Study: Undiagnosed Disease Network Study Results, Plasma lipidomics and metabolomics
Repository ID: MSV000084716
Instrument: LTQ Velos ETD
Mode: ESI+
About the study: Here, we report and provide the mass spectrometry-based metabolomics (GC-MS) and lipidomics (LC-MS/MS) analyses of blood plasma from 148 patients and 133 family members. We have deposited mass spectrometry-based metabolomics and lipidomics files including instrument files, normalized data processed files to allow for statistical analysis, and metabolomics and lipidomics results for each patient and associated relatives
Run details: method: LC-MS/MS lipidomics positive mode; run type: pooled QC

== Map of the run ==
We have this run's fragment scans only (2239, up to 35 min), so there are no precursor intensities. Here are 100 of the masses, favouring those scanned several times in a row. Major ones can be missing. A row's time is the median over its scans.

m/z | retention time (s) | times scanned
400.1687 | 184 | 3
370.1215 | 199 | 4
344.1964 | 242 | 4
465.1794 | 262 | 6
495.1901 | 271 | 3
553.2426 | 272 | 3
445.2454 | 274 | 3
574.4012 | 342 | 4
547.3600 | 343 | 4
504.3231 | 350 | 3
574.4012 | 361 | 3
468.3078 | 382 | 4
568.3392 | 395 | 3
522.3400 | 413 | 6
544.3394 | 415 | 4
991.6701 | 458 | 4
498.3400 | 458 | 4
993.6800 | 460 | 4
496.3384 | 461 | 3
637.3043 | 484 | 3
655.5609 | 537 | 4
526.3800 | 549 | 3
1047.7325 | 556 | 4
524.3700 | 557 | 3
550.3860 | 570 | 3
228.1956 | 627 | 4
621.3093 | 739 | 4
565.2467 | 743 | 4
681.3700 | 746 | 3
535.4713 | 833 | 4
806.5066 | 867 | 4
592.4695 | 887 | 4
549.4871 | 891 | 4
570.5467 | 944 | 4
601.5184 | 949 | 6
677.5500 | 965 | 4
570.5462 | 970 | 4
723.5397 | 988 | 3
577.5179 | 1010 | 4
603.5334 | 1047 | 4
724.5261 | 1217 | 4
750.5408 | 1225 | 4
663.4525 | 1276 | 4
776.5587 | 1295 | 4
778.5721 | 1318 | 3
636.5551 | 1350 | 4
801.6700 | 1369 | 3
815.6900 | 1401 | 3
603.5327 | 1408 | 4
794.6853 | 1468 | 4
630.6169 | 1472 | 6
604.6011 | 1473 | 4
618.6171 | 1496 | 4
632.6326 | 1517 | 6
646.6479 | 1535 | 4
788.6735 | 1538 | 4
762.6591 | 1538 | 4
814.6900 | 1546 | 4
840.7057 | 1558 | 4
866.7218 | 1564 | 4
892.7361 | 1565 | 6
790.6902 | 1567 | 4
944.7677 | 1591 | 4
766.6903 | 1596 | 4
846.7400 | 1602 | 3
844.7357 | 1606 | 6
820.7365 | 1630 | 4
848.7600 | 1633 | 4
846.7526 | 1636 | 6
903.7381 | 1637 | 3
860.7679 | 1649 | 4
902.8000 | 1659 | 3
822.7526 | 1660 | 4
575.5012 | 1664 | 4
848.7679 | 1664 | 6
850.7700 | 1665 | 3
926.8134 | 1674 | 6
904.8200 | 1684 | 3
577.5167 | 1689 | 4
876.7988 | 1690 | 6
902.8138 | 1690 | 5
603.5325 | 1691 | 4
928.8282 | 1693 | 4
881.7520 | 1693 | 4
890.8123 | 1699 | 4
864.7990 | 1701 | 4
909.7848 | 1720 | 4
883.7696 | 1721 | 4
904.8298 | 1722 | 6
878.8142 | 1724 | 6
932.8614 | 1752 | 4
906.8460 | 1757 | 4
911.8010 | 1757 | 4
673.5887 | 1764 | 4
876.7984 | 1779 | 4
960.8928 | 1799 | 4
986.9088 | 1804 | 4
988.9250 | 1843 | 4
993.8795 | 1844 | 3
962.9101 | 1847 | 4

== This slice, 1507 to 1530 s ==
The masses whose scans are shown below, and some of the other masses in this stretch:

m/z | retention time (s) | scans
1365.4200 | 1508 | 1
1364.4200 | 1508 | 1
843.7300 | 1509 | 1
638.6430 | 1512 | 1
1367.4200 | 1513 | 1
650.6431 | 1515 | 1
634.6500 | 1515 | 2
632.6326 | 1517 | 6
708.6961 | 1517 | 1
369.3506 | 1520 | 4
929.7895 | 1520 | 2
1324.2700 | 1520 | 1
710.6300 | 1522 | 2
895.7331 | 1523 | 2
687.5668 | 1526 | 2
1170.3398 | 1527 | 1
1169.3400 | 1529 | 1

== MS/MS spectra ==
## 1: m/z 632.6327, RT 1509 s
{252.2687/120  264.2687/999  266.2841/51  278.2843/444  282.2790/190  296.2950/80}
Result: Fragments are those of a ceramide. Mass fits Cer 42:1;O2, C42H83NO3, as [M+H-H2O]+.
Peak assignments:
- 252.2687 C17H34N+
- 264.2687 C18H34N+
- 266.2841 C18H36N+
- 278.2843 C19H36N+
- 282.2790 C18H36NO+
- 296.2950 C19H38NO+

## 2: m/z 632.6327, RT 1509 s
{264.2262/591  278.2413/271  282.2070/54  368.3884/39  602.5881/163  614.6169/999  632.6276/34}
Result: The ion is C42H82NO2+. A better scan would help confirm this.

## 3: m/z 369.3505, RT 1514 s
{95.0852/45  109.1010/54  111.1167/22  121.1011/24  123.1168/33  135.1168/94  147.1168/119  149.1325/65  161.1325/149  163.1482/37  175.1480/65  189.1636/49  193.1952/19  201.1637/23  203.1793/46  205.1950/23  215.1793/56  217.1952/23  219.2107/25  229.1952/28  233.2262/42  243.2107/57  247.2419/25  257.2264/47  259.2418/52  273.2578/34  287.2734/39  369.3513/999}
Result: The ion is C27H45+. Likely class: Steroids and steroid derivatives.
Peak assignments:
- 95.0852 C7H11+
- 109.1010 C8H13+
- 111.1167 C8H15+
- 121.1011 C9H13+
- 123.1168 C9H15+
- 135.1168 C10H15+
- 147.1168 C11H15+
- 149.1325 C11H17+
- 161.1325 C12H17+
- 163.1482 C12H19+
- 175.1480 C13H19+
- 189.1636 C14H21+
- 193.1952 C14H25+
- 201.1637 C15H21+
- 203.1793 C15H23+
- 205.1950 C15H25+
- 215.1793 C16H23+
- 217.1952 C16H25+
- 219.2107 C16H27+
- 229.1952 C17H25+
- 233.2262 C17H29+
- 243.2107 C18H27+
- 247.2419 C18H31+
- 257.2264 C19H29+
- 259.2418 C19H31+
- 273.2578 C20H33+ (loss of C7H12)
- 287.2734 C21H35+ (loss of C6H10)
- 369.3513 C27H45+ precursor

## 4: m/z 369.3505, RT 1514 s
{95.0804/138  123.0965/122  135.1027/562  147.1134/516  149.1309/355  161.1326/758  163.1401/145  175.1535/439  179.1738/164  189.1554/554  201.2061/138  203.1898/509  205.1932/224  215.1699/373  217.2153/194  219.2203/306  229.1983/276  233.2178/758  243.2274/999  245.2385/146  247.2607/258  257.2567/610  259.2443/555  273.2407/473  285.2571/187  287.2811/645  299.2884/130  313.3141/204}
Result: Tentative composition C27H45+. A better scan would help confirm this. Much of the strong signal is not assigned to this ion.

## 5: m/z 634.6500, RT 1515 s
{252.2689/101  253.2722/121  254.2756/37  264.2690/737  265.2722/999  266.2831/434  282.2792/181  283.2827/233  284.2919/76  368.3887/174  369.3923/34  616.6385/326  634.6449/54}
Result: Tentative composition C42H84NO2+.
Candidates for C42H83NO2 [M+H]+, with the chance of each:
- N-[(E,2S,3R)-3-hydroxyoctadec-4-en-2-yl]tetracosanamide, CCCCCCCCCCCCCC=CC(O)C(C)NC(=O)CCCCCCCCCCCCCCCCCCCCCCC 12%
- CCCCCCCCCCCCCC=CC(O)CCNC(=O)CCCCCCCCCCCCCCCCCCCCCCC (in silico) 5%
- CCCCCCCCCCCCCC=CCC(CO)NC(=O)CCCCCCCCCCCCCCCCCCCCCCC (in silico) 3%
- not listed 80%
Peak assignments:
- 252.2689 C17H34N+
- 264.2690 C18H34N+
- 266.2831 C18H36N+
- 282.2792 C18H36NO+
- 368.3887 C24H50NO+
- 616.6385 C42H82NO+ (loss of H2O)
- 634.6449 C42H84NO2+ precursor

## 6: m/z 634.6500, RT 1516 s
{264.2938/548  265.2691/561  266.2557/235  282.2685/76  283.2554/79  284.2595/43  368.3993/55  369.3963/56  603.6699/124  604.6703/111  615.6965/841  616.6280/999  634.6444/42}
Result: Tentative composition C42H84NO2+. A better scan would help confirm this. Much of the strong signal is not assigned to this ion.

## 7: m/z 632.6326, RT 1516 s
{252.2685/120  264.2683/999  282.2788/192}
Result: [M+H-H2O]+ of Cer 18:1;O2/24:0, C42H83NO3 (rule-based lipid annotation).
Peak assignments:
- 252.2685 C17H34N+
- 264.2683 C18H34N+
- 282.2788 C18H36NO+

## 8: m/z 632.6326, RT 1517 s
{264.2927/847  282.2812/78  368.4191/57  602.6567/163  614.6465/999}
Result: The ion is C42H82NO2+. A better scan would help confirm this. Much of the strong signal is not assigned to this ion.

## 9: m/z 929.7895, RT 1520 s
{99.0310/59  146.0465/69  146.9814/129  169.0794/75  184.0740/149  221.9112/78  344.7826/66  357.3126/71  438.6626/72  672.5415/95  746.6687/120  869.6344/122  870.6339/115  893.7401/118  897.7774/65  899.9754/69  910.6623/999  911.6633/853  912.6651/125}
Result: Tentative composition C57H105N2O7+. Another ion of the same compound would help confirm this.

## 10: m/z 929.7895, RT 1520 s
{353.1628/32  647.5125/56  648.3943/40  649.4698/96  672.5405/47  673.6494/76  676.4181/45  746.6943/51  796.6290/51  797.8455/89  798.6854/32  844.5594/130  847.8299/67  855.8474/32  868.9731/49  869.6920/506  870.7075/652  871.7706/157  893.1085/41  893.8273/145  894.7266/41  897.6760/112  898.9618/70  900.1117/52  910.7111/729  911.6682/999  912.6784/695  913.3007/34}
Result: Tentative composition C57H105N2O7+. Another ion of the same compound would help confirm this.

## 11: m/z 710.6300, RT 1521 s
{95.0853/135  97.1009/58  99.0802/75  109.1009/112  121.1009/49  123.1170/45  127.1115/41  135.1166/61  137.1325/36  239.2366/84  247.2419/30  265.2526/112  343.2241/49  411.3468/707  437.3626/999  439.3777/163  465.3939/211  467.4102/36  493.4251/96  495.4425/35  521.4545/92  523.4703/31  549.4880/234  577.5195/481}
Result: Level 3: TG 40:1 | C43H80O6 | [M+NH4]+.
Peak assignments:
- 95.0853 C7H11+
- 97.1009 C7H13+
- 99.0802 C6H11O+
- 109.1009 C8H13+
- 121.1009 C9H13+
- 123.1170 C9H15+
- 127.1115 C8H15O+
- 135.1166 C10H15+
- 239.2366 C16H31O+
- 265.2526 C18H33O+
- 411.3468 C25H47O4+
- 437.3626 C27H49O4+
- 439.3777 C27H51O4+
- 465.3939 C29H53O4+
- 493.4251 C31H57O4+
- 521.4545 C33H61O4+
- 549.4880 C35H65O4+
- 577.5195 C37H69O4+

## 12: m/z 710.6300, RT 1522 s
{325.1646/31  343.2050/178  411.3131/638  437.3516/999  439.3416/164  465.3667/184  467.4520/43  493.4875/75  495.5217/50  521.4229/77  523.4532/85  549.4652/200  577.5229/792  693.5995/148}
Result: Tentative composition C43H84NO6+. A better scan would help confirm this.
Peak assignments:
- 437.3516 C26H47NO4+•
- 439.3416 C26H47O5+
- 577.5229 C40H67NO+•
- 693.5995 C43H81O6+ (loss of NH3)

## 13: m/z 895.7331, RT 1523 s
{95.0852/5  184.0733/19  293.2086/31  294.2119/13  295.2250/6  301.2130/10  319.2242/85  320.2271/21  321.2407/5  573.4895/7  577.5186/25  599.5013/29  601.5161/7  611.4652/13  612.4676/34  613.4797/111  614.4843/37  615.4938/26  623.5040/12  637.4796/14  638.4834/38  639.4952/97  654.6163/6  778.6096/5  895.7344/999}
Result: Tentative composition C55H100NaO7+.
Peak assignments:
- 95.0852 C7H11+
- 293.2086 C16H30NaO3+
- 295.2250 C16H32NaO3+
- 301.2130 C18H30NaO2+
- 319.2242 C18H32NaO3+
- 321.2407 C18H34NaO3+
- 573.4895 C37H65O4+
- 611.4652 C37H64NaO5+
- 615.4938 C37H68NaO5+
- 637.4796 C39H66NaO5+
- 639.4952 C39H68NaO5+
- 895.7344 C55H100NaO7+ precursor

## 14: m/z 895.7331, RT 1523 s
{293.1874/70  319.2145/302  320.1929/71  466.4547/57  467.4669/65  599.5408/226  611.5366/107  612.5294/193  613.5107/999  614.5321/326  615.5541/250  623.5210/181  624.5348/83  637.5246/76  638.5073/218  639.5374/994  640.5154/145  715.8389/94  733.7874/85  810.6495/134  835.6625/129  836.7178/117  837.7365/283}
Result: Tentative composition C55H100NaO7+. A better scan would help confirm this.

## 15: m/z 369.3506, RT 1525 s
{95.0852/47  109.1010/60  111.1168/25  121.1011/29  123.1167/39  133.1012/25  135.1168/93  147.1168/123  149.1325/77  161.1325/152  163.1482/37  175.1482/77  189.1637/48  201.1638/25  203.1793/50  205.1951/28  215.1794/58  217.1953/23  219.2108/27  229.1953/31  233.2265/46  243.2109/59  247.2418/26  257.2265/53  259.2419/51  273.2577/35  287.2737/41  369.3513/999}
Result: The ion is C27H45+. Likely class: Steroids and steroid derivatives.
Peak assignments:
- 95.0852 C7H11+
- 109.1010 C8H13+
- 111.1168 C8H15+
- 121.1011 C9H13+
- 123.1167 C9H15+
- 133.1012 C10H13+
- 135.1168 C10H15+
- 147.1168 C11H15+
- 149.1325 C11H17+
- 161.1325 C12H17+
- 163.1482 C12H19+
- 175.1482 C13H19+
- 189.1637 C14H21+
- 201.1638 C15H21+
- 203.1793 C15H23+
- 205.1951 C15H25+
- 215.1794 C16H23+
- 217.1953 C16H25+
- 219.2108 C16H27+
- 229.1953 C17H25+
- 233.2265 C17H29+
- 243.2109 C18H27+
- 247.2418 C18H31+
- 257.2265 C19H29+
- 259.2419 C19H31+
- 273.2577 C20H33+ (loss of C7H12)
- 287.2737 C21H35+ (loss of C6H10)
- 369.3513 C27H45+ precursor

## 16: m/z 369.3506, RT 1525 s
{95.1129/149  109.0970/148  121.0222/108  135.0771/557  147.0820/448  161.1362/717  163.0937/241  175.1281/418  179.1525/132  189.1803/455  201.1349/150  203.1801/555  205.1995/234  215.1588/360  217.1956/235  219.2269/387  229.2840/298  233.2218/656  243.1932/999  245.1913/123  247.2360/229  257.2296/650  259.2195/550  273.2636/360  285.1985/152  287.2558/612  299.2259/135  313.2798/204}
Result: Tentative composition C27H45+. A better scan would help confirm this. Much of the strong signal is not assigned to this ion.

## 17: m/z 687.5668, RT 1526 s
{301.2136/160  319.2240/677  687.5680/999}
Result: Likely formula C45H76O3 ([M+Na]+, ion C45H76NaO3+). Likely class: Steroids and steroid derivatives.
Peak assignments:
- 301.2136 C18H30NaO2+
- 319.2240 C18H32NaO3+
- 687.5680 C45H76NaO3+ precursor

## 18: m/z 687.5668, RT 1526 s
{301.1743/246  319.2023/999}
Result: Tentative composition C45H76NaO3+. A better scan would help confirm this.
Peak assignments:
- 319.2023 C21H28NaO+

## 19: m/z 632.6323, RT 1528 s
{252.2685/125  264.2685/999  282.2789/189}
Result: Level 3: Cer 18:1;O2/24:0 | C42H83NO3 | [M+H-H2O]+.
Peak assignments:
- 252.2685 C17H34N+
- 264.2685 C18H34N+
- 282.2789 C18H36NO+

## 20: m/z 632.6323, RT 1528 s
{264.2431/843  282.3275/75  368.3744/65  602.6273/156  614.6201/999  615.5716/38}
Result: The ion is C42H82NO2+. A better scan would help confirm this.

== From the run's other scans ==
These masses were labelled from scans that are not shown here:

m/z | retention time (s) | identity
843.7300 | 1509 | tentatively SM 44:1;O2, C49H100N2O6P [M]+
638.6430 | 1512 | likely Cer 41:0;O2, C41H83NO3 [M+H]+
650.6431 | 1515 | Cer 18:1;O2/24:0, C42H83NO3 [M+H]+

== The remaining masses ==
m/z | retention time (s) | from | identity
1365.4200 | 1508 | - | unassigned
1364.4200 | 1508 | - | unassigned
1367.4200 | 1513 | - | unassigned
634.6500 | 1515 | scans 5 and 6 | tentatively C42H84NO2+
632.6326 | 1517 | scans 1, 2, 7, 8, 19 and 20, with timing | probably [M+H-H2O]+ of the molecule that gives 650.6431 (Cer 18:1;O2/24:0)
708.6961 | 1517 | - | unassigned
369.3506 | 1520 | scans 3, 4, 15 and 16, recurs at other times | C27H45+ (perhaps background, or a peak's tail)
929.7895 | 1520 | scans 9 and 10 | tentatively C57H105N2O7+
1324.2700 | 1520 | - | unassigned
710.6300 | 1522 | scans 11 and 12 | TG 40:1, C43H80O6 [M+NH4]+
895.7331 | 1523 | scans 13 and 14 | tentatively C55H100NaO7+
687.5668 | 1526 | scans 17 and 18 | probably C45H76O3 [M+Na]+
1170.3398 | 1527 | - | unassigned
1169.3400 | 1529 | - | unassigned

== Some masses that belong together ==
- At 1515 s, 2 masses probably come from one molecule, Cer 18:1;O2/24:0 (C42H83NO3): 650.6431 [M+H]+ and 632.6326 [M+H-H2O]+.